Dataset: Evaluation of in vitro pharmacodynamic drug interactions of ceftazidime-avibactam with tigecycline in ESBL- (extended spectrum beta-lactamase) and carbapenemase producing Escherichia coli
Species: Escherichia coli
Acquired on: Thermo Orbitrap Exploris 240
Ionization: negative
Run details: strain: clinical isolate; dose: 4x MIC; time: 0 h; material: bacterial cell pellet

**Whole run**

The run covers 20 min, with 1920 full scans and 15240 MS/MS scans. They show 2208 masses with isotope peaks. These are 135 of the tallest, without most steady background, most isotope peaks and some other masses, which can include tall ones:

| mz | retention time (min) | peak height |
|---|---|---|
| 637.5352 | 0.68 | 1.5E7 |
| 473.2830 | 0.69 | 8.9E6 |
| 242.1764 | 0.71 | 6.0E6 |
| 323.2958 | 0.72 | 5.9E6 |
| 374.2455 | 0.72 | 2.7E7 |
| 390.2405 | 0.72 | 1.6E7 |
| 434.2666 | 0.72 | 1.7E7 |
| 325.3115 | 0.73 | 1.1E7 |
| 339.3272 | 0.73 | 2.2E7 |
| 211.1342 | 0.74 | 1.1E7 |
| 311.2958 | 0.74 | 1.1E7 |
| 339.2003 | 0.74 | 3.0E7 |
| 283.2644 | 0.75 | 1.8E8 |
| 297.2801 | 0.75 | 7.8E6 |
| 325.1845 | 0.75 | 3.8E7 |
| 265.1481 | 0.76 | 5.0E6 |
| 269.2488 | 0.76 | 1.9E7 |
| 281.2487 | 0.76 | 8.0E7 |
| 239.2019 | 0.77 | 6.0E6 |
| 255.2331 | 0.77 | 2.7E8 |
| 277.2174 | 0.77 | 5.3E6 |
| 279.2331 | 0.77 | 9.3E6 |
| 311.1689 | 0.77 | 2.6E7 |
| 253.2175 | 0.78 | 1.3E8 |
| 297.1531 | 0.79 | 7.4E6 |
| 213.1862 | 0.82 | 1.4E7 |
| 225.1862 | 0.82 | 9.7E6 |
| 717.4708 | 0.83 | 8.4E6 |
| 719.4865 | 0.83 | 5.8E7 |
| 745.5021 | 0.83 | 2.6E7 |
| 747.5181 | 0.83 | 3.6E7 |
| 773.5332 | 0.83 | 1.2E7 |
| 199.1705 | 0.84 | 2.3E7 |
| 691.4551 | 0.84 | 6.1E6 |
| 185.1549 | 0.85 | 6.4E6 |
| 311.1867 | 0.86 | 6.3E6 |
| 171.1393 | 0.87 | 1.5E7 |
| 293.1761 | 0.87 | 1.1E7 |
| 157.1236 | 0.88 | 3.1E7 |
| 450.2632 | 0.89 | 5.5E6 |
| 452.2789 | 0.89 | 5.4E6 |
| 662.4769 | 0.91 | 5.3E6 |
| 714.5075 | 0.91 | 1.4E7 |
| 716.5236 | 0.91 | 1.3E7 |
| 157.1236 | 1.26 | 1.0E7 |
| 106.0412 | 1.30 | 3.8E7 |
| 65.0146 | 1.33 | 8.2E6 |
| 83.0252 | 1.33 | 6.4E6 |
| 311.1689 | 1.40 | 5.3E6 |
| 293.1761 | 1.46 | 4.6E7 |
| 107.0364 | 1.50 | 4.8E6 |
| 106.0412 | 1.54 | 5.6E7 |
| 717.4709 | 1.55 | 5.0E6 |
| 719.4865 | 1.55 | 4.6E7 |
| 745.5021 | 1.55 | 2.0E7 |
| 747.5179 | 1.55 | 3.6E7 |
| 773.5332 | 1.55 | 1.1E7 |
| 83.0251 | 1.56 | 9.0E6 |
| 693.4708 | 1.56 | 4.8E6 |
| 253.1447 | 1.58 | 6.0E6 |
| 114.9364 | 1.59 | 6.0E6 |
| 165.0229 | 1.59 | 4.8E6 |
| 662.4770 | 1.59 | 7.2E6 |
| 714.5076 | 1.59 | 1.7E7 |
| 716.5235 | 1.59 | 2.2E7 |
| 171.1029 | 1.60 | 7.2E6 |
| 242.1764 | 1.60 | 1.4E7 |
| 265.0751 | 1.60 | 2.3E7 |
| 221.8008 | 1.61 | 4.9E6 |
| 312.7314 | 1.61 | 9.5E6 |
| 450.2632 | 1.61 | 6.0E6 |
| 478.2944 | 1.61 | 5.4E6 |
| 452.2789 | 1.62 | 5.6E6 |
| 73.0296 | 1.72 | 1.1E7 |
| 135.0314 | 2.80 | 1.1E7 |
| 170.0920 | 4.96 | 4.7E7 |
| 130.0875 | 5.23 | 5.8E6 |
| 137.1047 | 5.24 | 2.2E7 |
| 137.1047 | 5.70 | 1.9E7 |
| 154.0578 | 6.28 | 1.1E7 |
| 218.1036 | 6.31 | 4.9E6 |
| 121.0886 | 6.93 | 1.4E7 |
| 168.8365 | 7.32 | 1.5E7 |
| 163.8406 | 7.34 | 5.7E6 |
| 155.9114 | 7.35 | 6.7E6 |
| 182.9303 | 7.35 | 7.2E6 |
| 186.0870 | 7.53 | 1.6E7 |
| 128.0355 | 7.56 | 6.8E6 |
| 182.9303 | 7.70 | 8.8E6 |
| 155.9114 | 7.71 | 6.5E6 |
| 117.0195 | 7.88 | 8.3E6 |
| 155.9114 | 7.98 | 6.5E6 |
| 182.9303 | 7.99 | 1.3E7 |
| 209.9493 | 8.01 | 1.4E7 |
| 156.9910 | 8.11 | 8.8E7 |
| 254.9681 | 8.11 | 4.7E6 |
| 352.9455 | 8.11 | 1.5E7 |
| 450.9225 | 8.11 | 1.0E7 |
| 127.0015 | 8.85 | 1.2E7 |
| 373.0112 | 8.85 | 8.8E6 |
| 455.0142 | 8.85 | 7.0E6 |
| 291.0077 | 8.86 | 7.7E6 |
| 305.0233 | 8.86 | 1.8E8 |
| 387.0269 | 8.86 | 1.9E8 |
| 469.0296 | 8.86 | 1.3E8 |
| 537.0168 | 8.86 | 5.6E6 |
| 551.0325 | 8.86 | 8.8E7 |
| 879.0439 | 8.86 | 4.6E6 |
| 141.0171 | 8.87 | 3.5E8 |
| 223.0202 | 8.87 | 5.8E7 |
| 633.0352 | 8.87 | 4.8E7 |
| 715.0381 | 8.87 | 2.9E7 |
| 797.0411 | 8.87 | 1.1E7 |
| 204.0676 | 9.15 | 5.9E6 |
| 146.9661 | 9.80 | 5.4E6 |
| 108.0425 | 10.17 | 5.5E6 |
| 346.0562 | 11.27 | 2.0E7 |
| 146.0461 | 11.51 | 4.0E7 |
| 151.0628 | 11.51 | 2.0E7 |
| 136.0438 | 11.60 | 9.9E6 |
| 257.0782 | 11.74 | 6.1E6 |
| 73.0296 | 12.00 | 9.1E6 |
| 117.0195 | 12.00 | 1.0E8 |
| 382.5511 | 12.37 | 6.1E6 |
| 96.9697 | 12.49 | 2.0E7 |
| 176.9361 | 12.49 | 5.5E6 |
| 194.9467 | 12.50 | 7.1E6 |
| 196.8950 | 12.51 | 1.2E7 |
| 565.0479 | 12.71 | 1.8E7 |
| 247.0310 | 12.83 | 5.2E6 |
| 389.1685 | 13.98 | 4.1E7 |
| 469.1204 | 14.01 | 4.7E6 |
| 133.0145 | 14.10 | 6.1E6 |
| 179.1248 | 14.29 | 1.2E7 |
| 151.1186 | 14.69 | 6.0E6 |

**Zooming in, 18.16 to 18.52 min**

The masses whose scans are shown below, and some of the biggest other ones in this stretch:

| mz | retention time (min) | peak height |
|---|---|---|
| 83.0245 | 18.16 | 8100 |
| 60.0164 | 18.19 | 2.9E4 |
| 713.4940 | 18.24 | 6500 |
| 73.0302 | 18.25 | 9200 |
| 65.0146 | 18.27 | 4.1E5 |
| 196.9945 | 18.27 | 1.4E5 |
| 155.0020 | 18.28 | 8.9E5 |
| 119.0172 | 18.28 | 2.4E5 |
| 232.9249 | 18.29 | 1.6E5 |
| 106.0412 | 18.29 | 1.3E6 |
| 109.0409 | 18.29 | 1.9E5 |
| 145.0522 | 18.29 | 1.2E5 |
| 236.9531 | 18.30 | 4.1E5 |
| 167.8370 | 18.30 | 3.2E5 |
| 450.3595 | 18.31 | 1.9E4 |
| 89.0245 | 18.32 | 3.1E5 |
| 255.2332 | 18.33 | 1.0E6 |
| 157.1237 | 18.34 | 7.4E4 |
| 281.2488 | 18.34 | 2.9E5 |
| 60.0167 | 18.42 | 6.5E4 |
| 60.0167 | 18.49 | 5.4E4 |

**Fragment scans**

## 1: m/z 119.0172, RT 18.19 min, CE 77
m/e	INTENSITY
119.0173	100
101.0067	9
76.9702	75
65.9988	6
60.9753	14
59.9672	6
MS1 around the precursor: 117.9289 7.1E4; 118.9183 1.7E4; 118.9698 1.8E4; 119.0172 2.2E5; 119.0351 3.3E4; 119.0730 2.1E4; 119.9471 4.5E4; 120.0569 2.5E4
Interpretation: Tentative composition C4H7O2S-. Confidence 0.51. Likely class: Sulfonyls.
Peak formulas, by exact mass:
m/z 60.9753 CHOS-
m/z 76.9702 CHO2S-
m/z 101.0067 C4H5OS-
m/z 119.0173 precursor

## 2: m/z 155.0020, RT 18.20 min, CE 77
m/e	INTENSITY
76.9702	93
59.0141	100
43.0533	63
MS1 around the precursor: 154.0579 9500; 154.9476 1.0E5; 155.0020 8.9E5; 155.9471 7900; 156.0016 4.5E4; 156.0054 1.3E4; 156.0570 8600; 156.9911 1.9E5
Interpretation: Tentative composition C3H7O5S-. Confidence 0.71.
Peak formulas, by exact mass:
m/z 59.0141 C2H3O2-
m/z 76.9702 CHO2S-

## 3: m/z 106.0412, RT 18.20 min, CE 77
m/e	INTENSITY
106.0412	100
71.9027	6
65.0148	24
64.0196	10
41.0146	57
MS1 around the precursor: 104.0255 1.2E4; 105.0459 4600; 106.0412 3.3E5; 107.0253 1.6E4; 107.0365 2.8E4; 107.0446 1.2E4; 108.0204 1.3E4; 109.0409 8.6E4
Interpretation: Ion C5H4N3-, likely [M-H]- of C5H5N3; structure open. Confidence 0.90.
Peak formulas, by exact mass:
m/z 64.0196 C4H2N-
m/z 65.0148 C3HN2-
m/z 106.0412 precursor
Chance of each structure for C5H5N3 [M-H]-:
5-ethynyl-1H-imidazol-2-amine, C#Cc1cnc(N)[nH]1 0.10
CC(CC#N)=NC#N (in silico) 0.04
other 0.86

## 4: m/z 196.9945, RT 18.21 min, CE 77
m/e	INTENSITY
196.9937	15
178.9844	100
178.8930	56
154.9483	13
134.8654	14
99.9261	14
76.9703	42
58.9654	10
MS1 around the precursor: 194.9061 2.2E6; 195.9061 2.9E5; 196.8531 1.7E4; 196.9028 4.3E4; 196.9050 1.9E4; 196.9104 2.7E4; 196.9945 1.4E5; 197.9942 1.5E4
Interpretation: Reads as inorganic or metal-containing ion. Confidence 0.80.

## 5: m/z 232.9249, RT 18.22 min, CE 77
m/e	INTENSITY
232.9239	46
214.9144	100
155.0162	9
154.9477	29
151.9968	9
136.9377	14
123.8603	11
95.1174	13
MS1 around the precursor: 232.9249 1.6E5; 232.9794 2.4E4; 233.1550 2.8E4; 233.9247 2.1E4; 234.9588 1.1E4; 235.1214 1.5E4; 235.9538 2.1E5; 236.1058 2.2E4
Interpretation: Reads as inorganic or metal-containing ion. Confidence 0.80.

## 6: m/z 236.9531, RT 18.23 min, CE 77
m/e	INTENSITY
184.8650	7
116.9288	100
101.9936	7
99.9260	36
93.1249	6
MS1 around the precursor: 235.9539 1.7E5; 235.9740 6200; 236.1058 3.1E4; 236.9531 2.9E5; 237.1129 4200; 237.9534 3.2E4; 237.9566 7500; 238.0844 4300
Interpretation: Reads as inorganic or metal-containing ion. Confidence 0.65.

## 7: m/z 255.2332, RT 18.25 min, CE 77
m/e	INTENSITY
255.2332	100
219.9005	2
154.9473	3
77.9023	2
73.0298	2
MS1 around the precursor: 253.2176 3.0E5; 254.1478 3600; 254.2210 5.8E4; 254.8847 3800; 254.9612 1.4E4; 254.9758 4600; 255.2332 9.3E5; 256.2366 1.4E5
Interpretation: Tentative composition C16H31O2-.

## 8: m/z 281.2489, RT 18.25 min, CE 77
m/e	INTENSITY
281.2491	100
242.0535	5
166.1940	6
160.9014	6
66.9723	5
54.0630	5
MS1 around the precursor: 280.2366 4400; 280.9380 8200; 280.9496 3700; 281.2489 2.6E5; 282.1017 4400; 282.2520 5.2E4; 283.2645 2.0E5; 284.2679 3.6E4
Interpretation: Ion formula C18H33O2-; adduct and structure open.

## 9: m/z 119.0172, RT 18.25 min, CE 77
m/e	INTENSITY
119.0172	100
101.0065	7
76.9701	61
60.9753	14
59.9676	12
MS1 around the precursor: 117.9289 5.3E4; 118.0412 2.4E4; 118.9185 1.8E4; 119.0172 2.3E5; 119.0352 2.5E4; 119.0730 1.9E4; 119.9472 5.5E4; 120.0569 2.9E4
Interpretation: Tentative composition C4H7O2S-. Confidence 0.51. Likely class: Sulfonyls.
Peak formulas, by exact mass:
m/z 60.9753 CHOS-
m/z 76.9701 CHO2S-
m/z 101.0065 C4H5OS-
m/z 119.0172 precursor

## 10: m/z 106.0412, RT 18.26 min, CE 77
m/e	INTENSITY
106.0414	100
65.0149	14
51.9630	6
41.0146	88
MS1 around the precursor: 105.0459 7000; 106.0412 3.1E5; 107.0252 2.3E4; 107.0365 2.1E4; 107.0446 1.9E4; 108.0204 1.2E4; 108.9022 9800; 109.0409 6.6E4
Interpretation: Ion C5H4N3-, likely [M-H]- of C5H5N3; structure open. Confidence 0.91.
Peak formulas, by exact mass:
m/z 65.0149 C3HN2-
m/z 106.0414 precursor

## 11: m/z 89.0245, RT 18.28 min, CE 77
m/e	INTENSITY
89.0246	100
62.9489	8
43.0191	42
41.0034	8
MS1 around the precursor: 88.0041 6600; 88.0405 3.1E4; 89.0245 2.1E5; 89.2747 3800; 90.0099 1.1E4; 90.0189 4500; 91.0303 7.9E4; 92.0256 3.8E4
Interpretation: Ion formula C3H5O3-; adduct and structure open. Confidence 1.00.
Peak formulas, by exact mass:
m/z 41.0034 C2HO-
m/z 43.0191 C2H3O-
m/z 89.0246 precursor

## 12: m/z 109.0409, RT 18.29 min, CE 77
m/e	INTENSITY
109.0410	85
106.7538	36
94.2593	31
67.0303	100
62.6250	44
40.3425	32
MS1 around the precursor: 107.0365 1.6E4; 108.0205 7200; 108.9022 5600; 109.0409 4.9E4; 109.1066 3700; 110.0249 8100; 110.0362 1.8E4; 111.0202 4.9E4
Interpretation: Ion formula C5H5N2O-; adduct and structure open. A better scan would help confirm this.

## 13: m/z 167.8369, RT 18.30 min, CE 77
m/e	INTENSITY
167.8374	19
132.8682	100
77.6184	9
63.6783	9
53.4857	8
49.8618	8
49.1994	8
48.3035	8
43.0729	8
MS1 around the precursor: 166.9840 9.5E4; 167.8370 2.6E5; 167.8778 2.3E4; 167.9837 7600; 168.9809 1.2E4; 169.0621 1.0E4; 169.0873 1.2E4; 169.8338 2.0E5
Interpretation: Reads as inorganic or metal-containing ion. A better scan would help confirm this. Confidence 0.78.

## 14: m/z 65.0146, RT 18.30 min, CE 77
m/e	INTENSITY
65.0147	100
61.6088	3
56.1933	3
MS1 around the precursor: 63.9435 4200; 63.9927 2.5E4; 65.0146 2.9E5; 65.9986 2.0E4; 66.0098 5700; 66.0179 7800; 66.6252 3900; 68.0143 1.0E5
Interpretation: Ion formula C3HN2-; adduct and structure open. A better scan would help confirm this.

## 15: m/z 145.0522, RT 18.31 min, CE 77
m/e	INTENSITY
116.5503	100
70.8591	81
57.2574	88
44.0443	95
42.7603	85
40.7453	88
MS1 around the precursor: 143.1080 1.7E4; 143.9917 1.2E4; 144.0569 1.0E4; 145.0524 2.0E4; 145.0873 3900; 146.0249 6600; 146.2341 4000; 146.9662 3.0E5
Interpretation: Tentative composition C7H5N4-. A better scan would help confirm this. Much of the strong signal is not assigned to this ion.

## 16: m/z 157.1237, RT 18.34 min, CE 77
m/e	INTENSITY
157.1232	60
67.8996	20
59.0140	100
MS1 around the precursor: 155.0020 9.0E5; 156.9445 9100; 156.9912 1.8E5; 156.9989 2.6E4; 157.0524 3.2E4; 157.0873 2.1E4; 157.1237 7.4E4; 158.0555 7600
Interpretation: Ion C9H17O2-, likely [M-H]- of C9H18O2; structure open. A better scan would help confirm this. Confidence 0.75. The spectrum may be mixed.
Peak formulas, by exact mass:
m/z 59.0140 C2H3O2-
m/z 157.1232 precursor
Chance of each structure for C9H18O2 [M-H]-:
Heptyl acetate, CCCCCCCOC(C)=O 0.26
other 0.74

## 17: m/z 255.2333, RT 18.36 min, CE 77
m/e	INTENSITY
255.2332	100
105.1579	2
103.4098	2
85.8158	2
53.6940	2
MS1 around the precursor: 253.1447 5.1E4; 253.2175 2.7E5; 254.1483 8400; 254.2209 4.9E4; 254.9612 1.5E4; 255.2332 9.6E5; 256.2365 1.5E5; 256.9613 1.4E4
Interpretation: Ion formula C16H31O2-; adduct and structure open. A better scan would help confirm this.

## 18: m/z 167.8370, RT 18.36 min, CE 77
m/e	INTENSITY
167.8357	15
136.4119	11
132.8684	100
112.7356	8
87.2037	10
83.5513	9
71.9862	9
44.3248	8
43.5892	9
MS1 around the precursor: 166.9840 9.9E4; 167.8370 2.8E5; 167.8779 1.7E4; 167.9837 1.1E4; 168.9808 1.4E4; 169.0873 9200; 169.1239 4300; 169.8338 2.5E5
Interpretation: Reads as inorganic or metal-containing ion. A better scan would help confirm this. Confidence 0.76.

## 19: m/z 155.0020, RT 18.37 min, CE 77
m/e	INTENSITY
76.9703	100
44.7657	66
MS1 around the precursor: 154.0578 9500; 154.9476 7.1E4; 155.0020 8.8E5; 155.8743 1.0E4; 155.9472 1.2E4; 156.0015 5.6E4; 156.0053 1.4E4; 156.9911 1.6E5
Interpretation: Tentative composition C3H7O5S-. A better scan would help confirm this. Confidence 0.90.
Peak formulas, by exact mass:
m/z 76.9703 CHO2S-
Chance of each structure for C3H8O5S [M-H]-:
methyl 2,2-dihydroxyethanesulfonate, COS(=O)(=O)CC(O)O 0.07
2-hydroxypropan-2-yl hydrogen sulfate, CC(C)(O)OS(=O)(=O)O 0.03
other 0.90

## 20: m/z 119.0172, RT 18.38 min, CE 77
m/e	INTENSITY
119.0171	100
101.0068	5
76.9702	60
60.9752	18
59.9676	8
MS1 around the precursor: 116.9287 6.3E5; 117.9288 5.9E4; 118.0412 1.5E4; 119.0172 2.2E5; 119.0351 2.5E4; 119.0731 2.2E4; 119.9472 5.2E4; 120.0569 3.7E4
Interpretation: Tentative composition C4H7O2S-. Confidence 0.51. Likely class: Sulfonyls.
Peak formulas, by exact mass:
m/z 60.9752 CHOS-
m/z 76.9702 CHO2S-
m/z 101.0068 C4H5OS-
m/z 119.0171 precursor

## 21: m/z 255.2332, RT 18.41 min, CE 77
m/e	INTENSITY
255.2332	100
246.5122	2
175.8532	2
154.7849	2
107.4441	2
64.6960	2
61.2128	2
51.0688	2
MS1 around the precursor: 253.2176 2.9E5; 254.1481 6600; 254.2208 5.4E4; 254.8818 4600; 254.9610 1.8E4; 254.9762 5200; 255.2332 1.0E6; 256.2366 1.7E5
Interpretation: Tentative composition C16H31O2-. A better scan would help confirm this.

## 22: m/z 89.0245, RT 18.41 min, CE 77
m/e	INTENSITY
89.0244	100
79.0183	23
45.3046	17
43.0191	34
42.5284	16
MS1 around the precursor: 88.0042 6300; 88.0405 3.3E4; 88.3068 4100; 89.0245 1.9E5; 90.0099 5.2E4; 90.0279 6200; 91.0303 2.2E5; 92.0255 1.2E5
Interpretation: Ion formula C3H5O3-; adduct and structure open. A better scan would help confirm this.

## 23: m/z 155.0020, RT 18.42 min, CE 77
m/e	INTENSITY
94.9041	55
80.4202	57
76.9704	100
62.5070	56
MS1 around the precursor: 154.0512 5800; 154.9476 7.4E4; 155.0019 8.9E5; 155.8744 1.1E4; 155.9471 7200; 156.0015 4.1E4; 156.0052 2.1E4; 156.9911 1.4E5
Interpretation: Tentative composition C3H7O5S-. A better scan would help confirm this.

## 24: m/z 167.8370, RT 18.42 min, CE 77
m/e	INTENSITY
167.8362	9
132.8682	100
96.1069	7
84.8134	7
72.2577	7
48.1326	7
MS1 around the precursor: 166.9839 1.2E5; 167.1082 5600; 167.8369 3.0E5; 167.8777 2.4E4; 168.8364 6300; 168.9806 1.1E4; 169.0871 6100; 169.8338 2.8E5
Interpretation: Reads as inorganic or metal-containing ion. A better scan would help confirm this. Confidence 0.76.

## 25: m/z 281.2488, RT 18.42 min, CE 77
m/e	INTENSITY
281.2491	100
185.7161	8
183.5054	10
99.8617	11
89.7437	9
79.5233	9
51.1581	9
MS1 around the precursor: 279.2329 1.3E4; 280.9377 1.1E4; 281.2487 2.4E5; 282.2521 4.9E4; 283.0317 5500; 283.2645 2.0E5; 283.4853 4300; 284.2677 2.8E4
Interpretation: Ion formula C18H33O2-; adduct and structure open. A better scan would help confirm this.

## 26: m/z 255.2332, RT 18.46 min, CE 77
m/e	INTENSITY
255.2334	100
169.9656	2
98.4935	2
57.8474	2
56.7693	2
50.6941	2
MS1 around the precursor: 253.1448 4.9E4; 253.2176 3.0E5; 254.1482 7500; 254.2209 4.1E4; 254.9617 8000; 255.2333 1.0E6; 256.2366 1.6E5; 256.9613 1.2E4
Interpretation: Ion formula C16H31O2-; adduct and structure open. A better scan would help confirm this.

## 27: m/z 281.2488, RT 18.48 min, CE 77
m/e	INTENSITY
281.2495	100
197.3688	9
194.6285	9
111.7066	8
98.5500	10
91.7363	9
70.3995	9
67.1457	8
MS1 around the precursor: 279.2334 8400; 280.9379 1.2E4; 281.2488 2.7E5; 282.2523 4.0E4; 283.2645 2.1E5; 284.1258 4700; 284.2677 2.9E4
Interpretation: Tentative composition C18H33O2-. A better scan would help confirm this.

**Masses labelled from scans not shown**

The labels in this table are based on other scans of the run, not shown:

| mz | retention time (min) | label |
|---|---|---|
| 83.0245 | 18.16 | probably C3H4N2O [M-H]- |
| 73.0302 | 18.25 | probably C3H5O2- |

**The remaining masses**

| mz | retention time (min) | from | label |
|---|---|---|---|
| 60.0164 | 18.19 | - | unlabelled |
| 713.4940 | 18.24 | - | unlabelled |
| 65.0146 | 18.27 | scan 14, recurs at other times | probably C3HN2- (perhaps background, or a peak's tail) |
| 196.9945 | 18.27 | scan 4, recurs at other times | probably an inorganic or metal-containing ion (perhaps background, or a peak's tail) |
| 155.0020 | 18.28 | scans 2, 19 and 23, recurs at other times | tentatively C3H7O5S- (perhaps background, or a peak's tail) |
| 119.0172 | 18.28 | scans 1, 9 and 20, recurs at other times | tentatively C4H7O2S- (perhaps background, or a peak's tail) |
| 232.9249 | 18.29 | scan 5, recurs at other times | probably an inorganic or metal-containing ion (perhaps background, or a peak's tail) |
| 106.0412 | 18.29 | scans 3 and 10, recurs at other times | probably C5H5N3 [M-H]- (perhaps background, or a peak's tail) |
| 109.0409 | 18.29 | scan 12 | probably C5H5N2O- |
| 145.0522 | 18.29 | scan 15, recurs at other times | tentatively C7H5N4- (the spectrum may be mixed) (perhaps background, or a peak's tail) |
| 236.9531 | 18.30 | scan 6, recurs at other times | probably an inorganic or metal-containing ion (perhaps background, or a peak's tail) |
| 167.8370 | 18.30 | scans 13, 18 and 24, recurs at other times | probably an inorganic or metal-containing ion (perhaps background, or a peak's tail) |
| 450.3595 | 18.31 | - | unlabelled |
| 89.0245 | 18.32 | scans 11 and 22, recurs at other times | C3H5O3- (perhaps background, or a peak's tail) |
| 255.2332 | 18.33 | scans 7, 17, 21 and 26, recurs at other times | tentatively C16H31O2- (perhaps background, or a peak's tail) |
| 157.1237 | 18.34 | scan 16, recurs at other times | probably C9H18O2 [M-H]- (the spectrum may be mixed) (perhaps background, or a peak's tail) |
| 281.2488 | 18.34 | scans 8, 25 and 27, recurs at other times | probably C18H33O2- (perhaps background, or a peak's tail) |
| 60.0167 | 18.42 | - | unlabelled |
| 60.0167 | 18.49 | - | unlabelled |